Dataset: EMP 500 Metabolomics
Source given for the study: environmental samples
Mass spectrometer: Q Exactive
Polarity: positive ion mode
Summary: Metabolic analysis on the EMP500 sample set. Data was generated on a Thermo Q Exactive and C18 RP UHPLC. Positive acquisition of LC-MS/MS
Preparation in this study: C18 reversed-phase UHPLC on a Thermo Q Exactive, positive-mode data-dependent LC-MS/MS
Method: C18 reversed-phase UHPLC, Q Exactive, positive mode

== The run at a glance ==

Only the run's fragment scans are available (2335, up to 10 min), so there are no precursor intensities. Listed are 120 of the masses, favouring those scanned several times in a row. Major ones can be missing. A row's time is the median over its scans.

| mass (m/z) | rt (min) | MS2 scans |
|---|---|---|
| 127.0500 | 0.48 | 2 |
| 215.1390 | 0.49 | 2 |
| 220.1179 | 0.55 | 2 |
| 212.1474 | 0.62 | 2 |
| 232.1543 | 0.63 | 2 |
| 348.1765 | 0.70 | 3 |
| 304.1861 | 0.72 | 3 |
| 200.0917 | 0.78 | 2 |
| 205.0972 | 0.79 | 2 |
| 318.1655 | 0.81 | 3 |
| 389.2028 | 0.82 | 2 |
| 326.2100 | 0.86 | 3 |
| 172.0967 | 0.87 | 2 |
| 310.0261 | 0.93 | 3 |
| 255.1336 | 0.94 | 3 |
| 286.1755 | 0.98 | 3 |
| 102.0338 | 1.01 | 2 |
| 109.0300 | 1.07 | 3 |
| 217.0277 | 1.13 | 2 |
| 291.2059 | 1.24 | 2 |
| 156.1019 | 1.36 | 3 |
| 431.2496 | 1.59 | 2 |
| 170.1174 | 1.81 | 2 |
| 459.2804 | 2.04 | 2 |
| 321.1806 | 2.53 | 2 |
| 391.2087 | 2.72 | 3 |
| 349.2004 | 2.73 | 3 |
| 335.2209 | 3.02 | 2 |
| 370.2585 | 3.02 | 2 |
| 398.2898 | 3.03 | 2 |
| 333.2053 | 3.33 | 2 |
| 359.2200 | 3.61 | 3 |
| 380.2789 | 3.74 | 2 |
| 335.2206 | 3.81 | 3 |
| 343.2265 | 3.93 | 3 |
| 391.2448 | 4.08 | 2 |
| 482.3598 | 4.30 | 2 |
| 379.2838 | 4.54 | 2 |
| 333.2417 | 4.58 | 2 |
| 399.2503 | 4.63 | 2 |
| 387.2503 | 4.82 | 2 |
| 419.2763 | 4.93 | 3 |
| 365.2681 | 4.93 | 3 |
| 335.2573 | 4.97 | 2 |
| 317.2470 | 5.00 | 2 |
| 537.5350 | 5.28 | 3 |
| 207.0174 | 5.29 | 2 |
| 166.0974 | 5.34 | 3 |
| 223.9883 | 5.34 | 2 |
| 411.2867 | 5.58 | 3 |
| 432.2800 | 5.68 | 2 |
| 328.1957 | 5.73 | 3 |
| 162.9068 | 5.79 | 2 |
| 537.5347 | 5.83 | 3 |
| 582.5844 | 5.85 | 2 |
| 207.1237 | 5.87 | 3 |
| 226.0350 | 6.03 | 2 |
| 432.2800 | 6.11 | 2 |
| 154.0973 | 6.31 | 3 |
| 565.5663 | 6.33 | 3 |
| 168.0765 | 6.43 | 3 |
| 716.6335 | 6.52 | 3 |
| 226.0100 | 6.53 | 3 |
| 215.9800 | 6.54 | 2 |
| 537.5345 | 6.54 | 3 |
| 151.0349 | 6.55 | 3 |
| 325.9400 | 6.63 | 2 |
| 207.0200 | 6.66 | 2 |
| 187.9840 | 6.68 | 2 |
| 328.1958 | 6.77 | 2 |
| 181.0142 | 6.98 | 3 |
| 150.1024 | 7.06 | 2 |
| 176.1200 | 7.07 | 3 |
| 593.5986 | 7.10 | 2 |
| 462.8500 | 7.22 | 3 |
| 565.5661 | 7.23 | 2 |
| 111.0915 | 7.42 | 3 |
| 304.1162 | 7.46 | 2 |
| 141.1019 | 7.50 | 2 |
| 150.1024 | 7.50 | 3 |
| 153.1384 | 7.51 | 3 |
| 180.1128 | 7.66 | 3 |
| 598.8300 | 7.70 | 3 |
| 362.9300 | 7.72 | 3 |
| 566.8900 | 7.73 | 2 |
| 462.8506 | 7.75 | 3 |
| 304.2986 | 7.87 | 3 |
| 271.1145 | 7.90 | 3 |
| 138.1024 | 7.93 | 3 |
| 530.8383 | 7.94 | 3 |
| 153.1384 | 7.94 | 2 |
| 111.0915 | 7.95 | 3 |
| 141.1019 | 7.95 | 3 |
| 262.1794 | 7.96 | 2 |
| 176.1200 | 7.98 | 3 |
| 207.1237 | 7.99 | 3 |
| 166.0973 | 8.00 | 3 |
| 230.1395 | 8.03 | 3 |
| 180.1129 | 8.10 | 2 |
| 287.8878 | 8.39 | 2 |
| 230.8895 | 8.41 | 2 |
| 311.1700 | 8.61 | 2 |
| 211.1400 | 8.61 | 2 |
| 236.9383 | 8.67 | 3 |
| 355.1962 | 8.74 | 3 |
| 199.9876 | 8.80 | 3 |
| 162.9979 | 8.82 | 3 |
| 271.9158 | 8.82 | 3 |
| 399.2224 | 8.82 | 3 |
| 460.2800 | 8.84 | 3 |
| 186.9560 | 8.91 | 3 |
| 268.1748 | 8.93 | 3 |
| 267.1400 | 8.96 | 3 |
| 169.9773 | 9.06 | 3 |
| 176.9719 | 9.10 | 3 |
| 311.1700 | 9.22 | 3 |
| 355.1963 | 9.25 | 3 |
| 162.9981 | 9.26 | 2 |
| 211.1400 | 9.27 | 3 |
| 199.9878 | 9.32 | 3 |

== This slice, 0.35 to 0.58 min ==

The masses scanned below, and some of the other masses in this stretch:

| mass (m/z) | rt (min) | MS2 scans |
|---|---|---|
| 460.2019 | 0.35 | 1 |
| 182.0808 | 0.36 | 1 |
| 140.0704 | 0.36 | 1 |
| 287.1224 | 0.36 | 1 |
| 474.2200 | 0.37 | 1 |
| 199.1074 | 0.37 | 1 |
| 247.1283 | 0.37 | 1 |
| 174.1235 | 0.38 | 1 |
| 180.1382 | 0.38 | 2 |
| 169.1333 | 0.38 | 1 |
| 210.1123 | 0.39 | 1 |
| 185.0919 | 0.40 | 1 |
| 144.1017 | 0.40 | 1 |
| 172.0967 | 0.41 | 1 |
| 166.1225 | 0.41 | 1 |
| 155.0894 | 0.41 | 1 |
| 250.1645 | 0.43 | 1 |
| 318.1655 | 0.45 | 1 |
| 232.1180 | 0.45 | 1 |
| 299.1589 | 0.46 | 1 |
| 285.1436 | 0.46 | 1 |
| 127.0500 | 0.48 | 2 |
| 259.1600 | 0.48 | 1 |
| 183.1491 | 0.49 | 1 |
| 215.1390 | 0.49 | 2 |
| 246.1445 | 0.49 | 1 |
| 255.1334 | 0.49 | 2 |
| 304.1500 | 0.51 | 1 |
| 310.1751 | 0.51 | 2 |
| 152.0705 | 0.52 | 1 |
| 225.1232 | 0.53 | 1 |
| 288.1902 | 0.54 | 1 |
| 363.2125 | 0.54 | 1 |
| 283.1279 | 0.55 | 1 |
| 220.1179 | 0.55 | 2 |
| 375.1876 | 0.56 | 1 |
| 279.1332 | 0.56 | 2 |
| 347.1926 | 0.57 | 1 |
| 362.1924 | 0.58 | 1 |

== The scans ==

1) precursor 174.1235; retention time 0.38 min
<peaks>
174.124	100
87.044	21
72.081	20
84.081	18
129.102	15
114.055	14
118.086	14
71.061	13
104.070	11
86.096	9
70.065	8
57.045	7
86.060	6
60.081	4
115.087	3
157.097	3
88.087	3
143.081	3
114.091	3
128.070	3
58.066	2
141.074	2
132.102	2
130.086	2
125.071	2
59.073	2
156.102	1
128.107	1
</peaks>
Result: Ion C7H16N3O2+, likely [M+H]+ of C7H15N3O2; structure open. (p = 0.90). Class: Carboxylic acids and derivatives.
Peak formulas, by exact mass:
  57.045 C2H5N2+
  58.066 C3H8N+
  60.081 C3H10N+
  70.065 C4H8N+
  71.061 C3H7N2+
  72.081 C4H10N+
  84.081 C5H10N+ loss of C2H6N2O2
  86.060 C4H8NO+ loss of C3H8N2O
  86.096 C5H12N+ loss of C2H4N2O2
  87.044 C4H7O2+ loss of C3H9N3
  88.087 C3H10N3+ loss of C4H6O2
  104.070 C4H10NO2+ loss of C3H6N2
  114.055 C5H8NO2+ loss of C2H8N2
  114.091 C6H12NO+ loss of CH4N2O
  115.087 C5H11N2O+ loss of C2H5NO
  118.086 C5H12NO2+ loss of C2H4N2
  125.071 C6H9N2O+
  128.070 C6H10NO2+ loss of CH6N2
  129.102 C6H13N2O+ loss of CH3NO
  130.086 C6H12NO2+ loss of CH4N2
  132.102 C6H14NO2+ loss of CH2N2
  143.081 C6H11N2O2+ loss of CH5N
  157.097 C7H13N2O2+ loss of NH3
  174.124 C7H16N3O2+ precursor
Ranked candidates for C7H15N3O2 [M+H]+:
  0.22 CN=C(NC)NCCCC(=O)O (in silico)
  0.78 not listed

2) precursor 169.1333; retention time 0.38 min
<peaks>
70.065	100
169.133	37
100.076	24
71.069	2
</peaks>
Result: Ion C9H17N2O+, likely [M+H]+ of C9H16N2O; structure open. (p = 0.92).
Peak formulas, by exact mass:
  70.065 C4H8N+ loss of C5H9NO
  100.076 C5H10NO+ loss of C4H7N
  169.133 C9H17N2O+ precursor

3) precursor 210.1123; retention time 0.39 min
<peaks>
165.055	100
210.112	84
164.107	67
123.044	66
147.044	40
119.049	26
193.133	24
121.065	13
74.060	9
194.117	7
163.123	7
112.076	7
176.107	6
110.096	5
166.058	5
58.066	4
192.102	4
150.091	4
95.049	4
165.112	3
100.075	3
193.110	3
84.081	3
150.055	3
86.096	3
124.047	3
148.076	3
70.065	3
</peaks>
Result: Ion C11H16NO3+, likely [M+H]+ of C11H15NO3; structure open. (p = 0.96). Class: Carboxylic acids and derivatives.
Peak formulas, by exact mass:
  58.066 C3H8N+
  74.060 C3H8NO+
  110.096 C7H12N+
  112.076 C6H10NO+ loss of C5H6O2
  119.049 C8H7O+ loss of C3H9NO2
  121.065 C8H9O+ loss of C3H7NO2
  123.044 C7H7O2+ loss of C4H9NO
  147.044 C9H7O2+
  150.091 C9H12NO+ loss of C2H4O2
  164.107 C10H14NO+ loss of CH2O2
  165.055 C9H9O3+ loss of C2H7N
  192.102 C11H14NO2+ loss of H2O
  210.112 C11H16NO3+ precursor
Ranked candidates for C11H15NO3 [M+H]+:
  0.24 CN(C)C(Cc1ccc(O)cc1)C(=O)O
  0.76 not listed

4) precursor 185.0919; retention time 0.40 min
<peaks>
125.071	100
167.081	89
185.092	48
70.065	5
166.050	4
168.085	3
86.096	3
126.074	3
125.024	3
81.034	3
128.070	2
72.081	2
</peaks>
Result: Ion C8H13N2O3+, likely [M+H]+ of C8H12N2O3; structure open. (p = 0.83).
Peak formulas, by exact mass:
  70.065 C4H8N+
  125.071 C6H9N2O+ loss of C2H4O2
  167.081 C8H11N2O2+ loss of H2O
  185.092 C8H13N2O3+ precursor

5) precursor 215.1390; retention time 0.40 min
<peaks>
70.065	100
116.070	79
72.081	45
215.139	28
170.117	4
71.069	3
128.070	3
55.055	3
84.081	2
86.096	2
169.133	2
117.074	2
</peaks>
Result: Formula C10H18N2O3, ion [M+H]+. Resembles Valylproline (CC(C)C(N)C(=O)N1CCCC1C(=O)O) but not peak for peak; possibly an isomer. Could also be H-Pro-Val-OH (CC(C)C(NC(=O)C1CCCN1)C(=O)O). (Carboxylic acids and derivatives).
Peak formulas, by exact mass:
  55.055 C4H7+
  70.065 C4H8N+
  72.081 C4H10N+
  84.081 C5H10N+
  86.096 C5H12N+
  116.070 C5H10NO2+ loss of C5H9NO
  215.139 C10H19N2O3+ precursor

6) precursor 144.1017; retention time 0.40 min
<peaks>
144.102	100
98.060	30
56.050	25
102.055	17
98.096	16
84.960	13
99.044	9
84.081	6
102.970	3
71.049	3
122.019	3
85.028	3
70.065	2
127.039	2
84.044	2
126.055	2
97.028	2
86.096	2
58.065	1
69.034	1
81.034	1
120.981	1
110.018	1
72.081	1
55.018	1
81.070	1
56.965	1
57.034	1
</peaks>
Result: Ion formula C7H14NO2+; adduct and structure open. (p = 0.99).
Peak formulas, by exact mass:
  56.050 C3H6N+ loss of C4H8O2
  58.065 C3H8N+ loss of C4H6O2
  69.034 C4H5O+ loss of C3H9NO
  70.065 C4H8N+ loss of C3H6O2
  71.049 C4H7O+ loss of C3H7NO
  81.034 C5H5O+
  84.044 C4H6NO+ loss of C3H8O
  84.081 C5H10N+ loss of C2H4O2
  85.028 C4H5O2+ loss of C3H9N
  86.096 C5H12N+ loss of C2H2O2
  98.060 C5H8NO+ loss of C2H6O
  98.096 C6H12N+ loss of CH2O2
  99.044 C5H7O2+ loss of C2H7N
  102.055 C4H8NO2+ loss of C3H6
  144.102 C7H14NO2+ precursor

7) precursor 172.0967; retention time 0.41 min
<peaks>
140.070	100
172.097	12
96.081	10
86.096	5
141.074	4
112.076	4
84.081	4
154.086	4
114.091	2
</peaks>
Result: Ion formula C8H14NO3+; adduct and structure open. (p = 0.99).
Peak formulas, by exact mass:
  86.096 C5H12N+ loss of C3H2O3
  96.081 C6H10N+ loss of C2H4O3
  112.076 C6H10NO+ loss of C2H4O2
  140.070 C7H10NO2+ loss of CH4O
  172.097 C8H14NO3+ precursor

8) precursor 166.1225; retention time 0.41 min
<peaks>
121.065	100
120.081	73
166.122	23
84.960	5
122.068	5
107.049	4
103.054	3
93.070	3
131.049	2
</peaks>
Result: Ion formula C10H16NO+; adduct and structure open. (p = 1.00).
Peak formulas, by exact mass:
  107.049 C7H7O+ loss of C3H9N
  120.081 C8H10N+ loss of C2H6O
  121.065 C8H9O+ loss of C2H7N
  166.122 C10H16NO+ precursor

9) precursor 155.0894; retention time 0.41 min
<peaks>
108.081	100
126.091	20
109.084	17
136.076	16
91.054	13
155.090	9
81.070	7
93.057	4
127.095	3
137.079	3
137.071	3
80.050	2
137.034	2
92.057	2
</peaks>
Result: Ion formula C8H12NO2+; adduct and structure open. What was isolated is the M+1 isotope of that ion. (p = 0.98)

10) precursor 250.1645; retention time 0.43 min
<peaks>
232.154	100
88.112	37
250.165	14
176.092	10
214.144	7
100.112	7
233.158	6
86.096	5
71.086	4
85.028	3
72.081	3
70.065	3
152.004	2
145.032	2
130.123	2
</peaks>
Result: Ion C11H24NO5+, likely [M+H]+ of C11H23NO5; structure open. (p = 0.95). Class: Organooxygen compounds.
Peak formulas, by exact mass:
  71.086 C5H11+
  86.096 C5H12N+
  88.112 C5H14N+
  100.112 C6H14N+
  176.092 C7H14NO4+ loss of C4H10O
  214.144 C11H20NO3+ loss of 2 H2O
  232.154 C11H22NO4+ loss of H2O
  250.165 C11H24NO5+ precursor
Ranked candidates for C11H23NO5 [M+H]+:
  0.09 3,4,5,6-tetrahydroxy-2-(pentylamino)hexanal, CCCCCNC(C=O)C(O)C(O)C(O)CO
  0.04 CC(C)CCNCC1OC(O)(CO)C(O)C1O
  0.03 CC(C)CCNC(C=O)C(O)C(O)C(O)CO (in silico)
  0.84 not listed

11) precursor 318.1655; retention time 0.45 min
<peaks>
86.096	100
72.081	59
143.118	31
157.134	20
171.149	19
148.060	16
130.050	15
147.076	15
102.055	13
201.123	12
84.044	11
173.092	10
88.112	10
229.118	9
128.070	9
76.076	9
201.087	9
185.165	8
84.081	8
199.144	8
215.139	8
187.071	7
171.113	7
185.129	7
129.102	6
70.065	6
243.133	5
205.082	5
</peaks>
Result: Ion C13H24N3O6+, likely [M+H]+ of C13H23N3O6; structure open. (p = 0.97).
Peak formulas, by exact mass:
  70.065 C4H8N+
  72.081 C4H10N+
  76.076 C3H10NO+
  84.044 C4H6NO+
  84.081 C5H10N+
  86.096 C5H12N+
  88.112 C5H14N+
  102.055 C4H8NO2+
  128.070 C6H10NO2+
  129.102 C6H13N2O+
  130.050 C5H8NO3+
  143.118 C7H15N2O+
  147.076 C5H11N2O3+
  148.060 C5H10NO4+
  157.134 C8H17N2O+
  171.113 C8H15N2O2+
  171.149 C9H19N2O+
  173.092 C7H13N2O3+
  185.129 C9H17N2O2+
  185.165 C10H21N2O+
  187.071 C7H11N2O4+
  199.144 C10H19N2O2+
  201.087 C8H13N2O4+
  201.123 C9H17N2O3+
  205.082 C7H13N2O5+
  215.139 C10H19N2O3+
  229.118 C10H17N2O4+ loss of C3H7NO2
  243.133 C11H19N2O4+ loss of C2H5NO2
Ranked candidates for C13H23N3O6 [M+H]+:
  0.09 Ala-Val-Glu, CC(N)C(=O)NC(C(=O)NC(CCC(=O)O)C(=O)O)C(C)C
  0.07 Val-Ala-Glu, CC(NC(=O)C(N)C(C)C)C(=O)NC(CCC(=O)O)C(=O)O
  0.03 Gly-Ile-Glu, CCC(C)C(NC(=O)CN)C(=O)NC(CCC(=O)O)C(=O)O
  0.81 not listed

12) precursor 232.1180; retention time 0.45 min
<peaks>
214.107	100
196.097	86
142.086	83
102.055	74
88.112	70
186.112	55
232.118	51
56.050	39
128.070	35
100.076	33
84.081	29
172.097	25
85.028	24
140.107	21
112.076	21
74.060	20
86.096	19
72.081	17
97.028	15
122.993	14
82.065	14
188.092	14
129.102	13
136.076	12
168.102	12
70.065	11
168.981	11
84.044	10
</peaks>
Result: Ion C10H18NO5+, likely [M+H]+ of C10H17NO5; structure open. (p = 0.92). Class: Carboxylic acids and derivatives.
Peak formulas, by exact mass:
  56.050 C3H6N+
  70.065 C4H8N+
  72.081 C4H10N+
  74.060 C3H8NO+
  82.065 C5H8N+
  84.044 C4H6NO+
  84.081 C5H10N+
  85.028 C4H5O2+
  86.096 C5H12N+
  88.112 C5H14N+
  97.028 C5H5O2+
  100.076 C5H10NO+
  102.055 C4H8NO2+
  112.076 C6H10NO+
  128.070 C6H10NO2+
  136.076 C8H10NO+
  140.107 C8H14NO+ loss of C2H4O4
  142.086 C7H12NO2+ loss of C3H6O3
  168.102 C9H14NO2+ loss of CH2O2 + H2O
  172.097 C8H14NO3+ loss of C2H4O2
  186.112 C9H16NO3+ loss of CH2O2
  188.092 C8H14NO4+ loss of C2H4O
  196.097 C10H14NO3+ loss of 2 H2O
  214.107 C10H16NO4+ loss of H2O
  232.118 C10H18NO5+ precursor
Ranked candidates for C10H17NO5 [M+H]+:
  0.06 CCC(C)C(=O)C(=O)NC(C(=O)O)C(C)O (in silico)
  0.04 CC(C)CC(=O)C(=O)NC(C(=O)O)C(C)O (in silico)
  0.90 not listed

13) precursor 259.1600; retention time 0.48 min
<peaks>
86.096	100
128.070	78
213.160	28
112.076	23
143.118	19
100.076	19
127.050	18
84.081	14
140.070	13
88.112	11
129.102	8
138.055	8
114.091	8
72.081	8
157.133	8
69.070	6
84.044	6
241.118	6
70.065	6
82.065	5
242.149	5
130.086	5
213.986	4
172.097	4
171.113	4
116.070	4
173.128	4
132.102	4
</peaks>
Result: By mass alone: 88.112 C5H14N+, 86.096 C5H12N+, 84.081 C5H10N+, 84.044 C4H6NO+, 82.065 C5H8N+, 72.081 C4H10N+, 70.065 C4H8N+.

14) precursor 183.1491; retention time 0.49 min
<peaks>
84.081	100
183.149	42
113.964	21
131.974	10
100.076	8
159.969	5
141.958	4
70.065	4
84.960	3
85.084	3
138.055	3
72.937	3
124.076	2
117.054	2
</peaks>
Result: Best ion formula, uncertain: C10H19N2O+. (p = 0.78).
Peak formulas, by exact mass:
  84.081 C5H10N+ loss of C5H9NO
  100.076 C5H10NO+ loss of C5H9N
  183.149 C10H19N2O+ precursor

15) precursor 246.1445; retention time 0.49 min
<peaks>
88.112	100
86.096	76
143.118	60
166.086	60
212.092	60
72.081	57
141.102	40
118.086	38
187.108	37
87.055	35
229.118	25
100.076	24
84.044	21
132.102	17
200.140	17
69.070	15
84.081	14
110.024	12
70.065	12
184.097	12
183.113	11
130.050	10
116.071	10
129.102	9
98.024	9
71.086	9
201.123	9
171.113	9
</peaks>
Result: Ion C10H20N3O4+, likely [M+H]+ of C10H19N3O4; structure open. (p = 0.97). Class: Carboxylic acids and derivatives.
Peak formulas, by exact mass:
  69.070 C5H9+
  70.065 C4H8N+
  71.086 C5H11+
  72.081 C4H10N+
  84.044 C4H6NO+
  84.081 C5H10N+
  86.096 C5H12N+
  87.055 C3H7N2O+
  88.112 C5H14N+
  98.024 C4H4NO2+
  100.076 C5H10NO+
  110.024 C5H4NO2+
  116.071 C5H10NO2+
  118.086 C5H12NO2+
  129.102 C6H13N2O+
  130.050 C5H8NO3+
  132.102 C6H14NO2+
  141.102 C7H13N2O+
  143.118 C7H15N2O+
  166.086 C9H12NO2+
  171.113 C8H15N2O2+ loss of C2H5NO2
  183.113 C9H15N2O2+ loss of CH5NO2
  184.097 C9H14NO3+ loss of CH6N2O
  187.108 C8H15N2O3+ loss of C2H5NO
  200.140 C9H18N3O2+ loss of CH2O2
  201.123 C9H17N2O3+ loss of CH3NO
  229.118 C10H17N2O4+ loss of NH3

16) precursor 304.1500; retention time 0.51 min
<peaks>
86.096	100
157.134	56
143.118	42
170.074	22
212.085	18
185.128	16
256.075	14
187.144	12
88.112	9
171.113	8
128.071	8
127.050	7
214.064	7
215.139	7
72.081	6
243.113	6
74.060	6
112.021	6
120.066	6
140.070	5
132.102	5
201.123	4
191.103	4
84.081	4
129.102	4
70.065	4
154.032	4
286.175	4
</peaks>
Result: Ion C12H22N3O6+, likely [M+H]+ of C12H21N3O6; structure open. (p = 0.94).
Peak formulas, by exact mass:
  70.065 C4H8N+
  72.081 C4H10N+
  74.060 C3H8NO+
  84.081 C5H10N+
  86.096 C5H12N+
  88.112 C5H14N+
  120.066 C4H10NO3+
  127.050 C5H7N2O2+
  128.071 C6H10NO2+
  129.102 C6H13N2O+
  132.102 C6H14NO2+
  140.070 C7H10NO2+
  143.118 C7H15N2O+
  157.134 C8H17N2O+
  171.113 C8H15N2O2+
  185.128 C9H17N2O2+
  187.144 C9H19N2O2+
  191.103 C7H15N2O4+
  201.123 C9H17N2O3+
  215.139 C10H19N2O3+ loss of C2H3NO3

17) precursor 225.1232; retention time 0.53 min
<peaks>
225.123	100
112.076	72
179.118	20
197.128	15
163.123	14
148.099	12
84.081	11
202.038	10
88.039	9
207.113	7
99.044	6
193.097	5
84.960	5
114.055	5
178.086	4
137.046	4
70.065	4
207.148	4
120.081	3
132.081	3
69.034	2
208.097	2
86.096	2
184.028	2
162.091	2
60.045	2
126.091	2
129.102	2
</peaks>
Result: Ion formula C11H17N2O3+; adduct and structure open. (p = 1.00).
Peak formulas, by exact mass:
  70.065 C4H8N+
  84.081 C5H10N+
  88.039 C3H6NO2+
  99.044 C5H7O2+
  112.076 C6H10NO+
  114.055 C5H8NO2+
  120.081 C8H10N+
  132.081 C9H10N+ loss of C2H7NO3
  148.099 C9H12N2+•
  163.123 C10H15N2+ loss of CH2O3
  178.086 C10H12NO2+ loss of CH5NO
  179.118 C10H15N2O+ loss of CH2O2
  193.097 C10H13N2O2+ loss of CH4O
  197.128 C10H17N2O2+ loss of CO
  207.113 C11H15N2O2+ loss of H2O
  225.123 C11H17N2O3+ precursor

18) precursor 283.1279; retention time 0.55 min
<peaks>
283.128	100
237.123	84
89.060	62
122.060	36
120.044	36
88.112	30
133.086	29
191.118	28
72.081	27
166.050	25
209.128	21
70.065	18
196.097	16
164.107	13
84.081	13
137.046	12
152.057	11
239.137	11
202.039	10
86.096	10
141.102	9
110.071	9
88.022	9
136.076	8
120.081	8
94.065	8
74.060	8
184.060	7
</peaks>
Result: Ion C13H19N2O5+, likely [M+H]+ of C13H18N2O5; structure open. (p = 0.85). Class: Carboxylic acids and derivatives.
Peak formulas, by exact mass:
  70.065 C4H8N+
  72.081 C4H10N+
  74.060 C3H8NO+
  84.081 C5H10N+
  86.096 C5H12N+
  88.112 C5H14N+
  89.060 C4H9O2+
  94.065 C6H8N+
  120.044 C7H6NO+
  120.081 C8H10N+
  122.060 C7H8NO+
  133.086 C6H13O3+
  136.076 C8H10NO+
  141.102 C7H13N2O+
  164.107 C10H14NO+
  166.050 C8H8NO3+
  184.060 C8H10NO4+ loss of C5H9NO
  191.118 C11H15N2O+ loss of C2H4O4
  196.097 C10H14NO3+ loss of C3H5NO2
  209.128 C11H17N2O2+ loss of C2H2O3
  237.123 C12H17N2O3+ loss of CH2O2
  283.128 C13H19N2O5+ precursor

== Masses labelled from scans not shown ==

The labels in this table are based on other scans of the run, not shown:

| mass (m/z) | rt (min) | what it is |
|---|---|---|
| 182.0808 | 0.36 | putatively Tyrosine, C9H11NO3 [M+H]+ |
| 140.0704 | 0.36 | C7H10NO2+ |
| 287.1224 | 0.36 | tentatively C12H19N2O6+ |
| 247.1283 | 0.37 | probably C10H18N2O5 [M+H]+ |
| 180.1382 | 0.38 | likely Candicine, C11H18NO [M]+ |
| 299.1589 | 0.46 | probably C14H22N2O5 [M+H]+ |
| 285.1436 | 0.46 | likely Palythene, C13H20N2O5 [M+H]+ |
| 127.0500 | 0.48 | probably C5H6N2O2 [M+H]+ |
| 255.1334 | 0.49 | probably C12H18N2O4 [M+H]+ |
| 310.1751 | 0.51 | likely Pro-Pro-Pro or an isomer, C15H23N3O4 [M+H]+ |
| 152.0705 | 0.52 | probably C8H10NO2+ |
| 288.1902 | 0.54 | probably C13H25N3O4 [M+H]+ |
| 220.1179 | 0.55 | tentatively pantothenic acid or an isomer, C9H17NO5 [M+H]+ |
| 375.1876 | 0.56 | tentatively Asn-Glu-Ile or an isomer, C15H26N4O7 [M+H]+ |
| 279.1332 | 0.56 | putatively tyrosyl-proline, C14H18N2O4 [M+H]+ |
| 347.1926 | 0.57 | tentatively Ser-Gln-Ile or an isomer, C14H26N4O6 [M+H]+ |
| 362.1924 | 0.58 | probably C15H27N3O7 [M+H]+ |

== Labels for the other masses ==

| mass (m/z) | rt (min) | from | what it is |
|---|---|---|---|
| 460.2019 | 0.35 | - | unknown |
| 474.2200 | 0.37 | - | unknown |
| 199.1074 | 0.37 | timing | probably [M+NH4]+ of the molecule that gives 182.0808 (putatively Tyrosine) |
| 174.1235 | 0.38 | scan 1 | probably C7H15N3O2 [M+H]+ |
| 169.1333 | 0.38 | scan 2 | probably C9H16N2O [M+H]+ |
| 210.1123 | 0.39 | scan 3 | probably C11H15NO3 [M+H]+ |
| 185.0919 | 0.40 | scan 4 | probably C8H12N2O3 [M+H]+ |
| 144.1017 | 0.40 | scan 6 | C7H14NO2+ |
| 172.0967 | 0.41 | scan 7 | C8H14NO3+ |
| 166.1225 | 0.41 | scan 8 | C10H16NO+ |
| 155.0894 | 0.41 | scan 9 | perhaps an isotope peak of C8H12NO2+ |
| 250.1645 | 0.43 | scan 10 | probably C11H23NO5 [M+H]+ |
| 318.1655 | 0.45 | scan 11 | probably C13H23N3O6 [M+H]+ |
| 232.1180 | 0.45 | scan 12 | probably C10H17NO5 [M+H]+ |
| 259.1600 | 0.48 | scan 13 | unknown |
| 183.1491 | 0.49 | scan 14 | tentatively C10H19N2O+ |
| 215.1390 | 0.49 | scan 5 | tentatively Valylproline or an isomer, C10H18N2O3 [M+H]+ |
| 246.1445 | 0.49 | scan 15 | probably C10H19N3O4 [M+H]+ |
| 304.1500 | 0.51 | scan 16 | probably C12H21N3O6 [M+H]+ |
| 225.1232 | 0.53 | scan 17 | C11H17N2O3+ |
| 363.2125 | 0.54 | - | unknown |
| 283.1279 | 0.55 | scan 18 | probably C13H18N2O5 [M+H]+ |

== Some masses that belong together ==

- At 0.36 min, 2 masses probably come from one molecule, putatively Tyrosine (C9H11NO3): 182.0808 [M+H]+ and 199.1074 [M+NH4]+.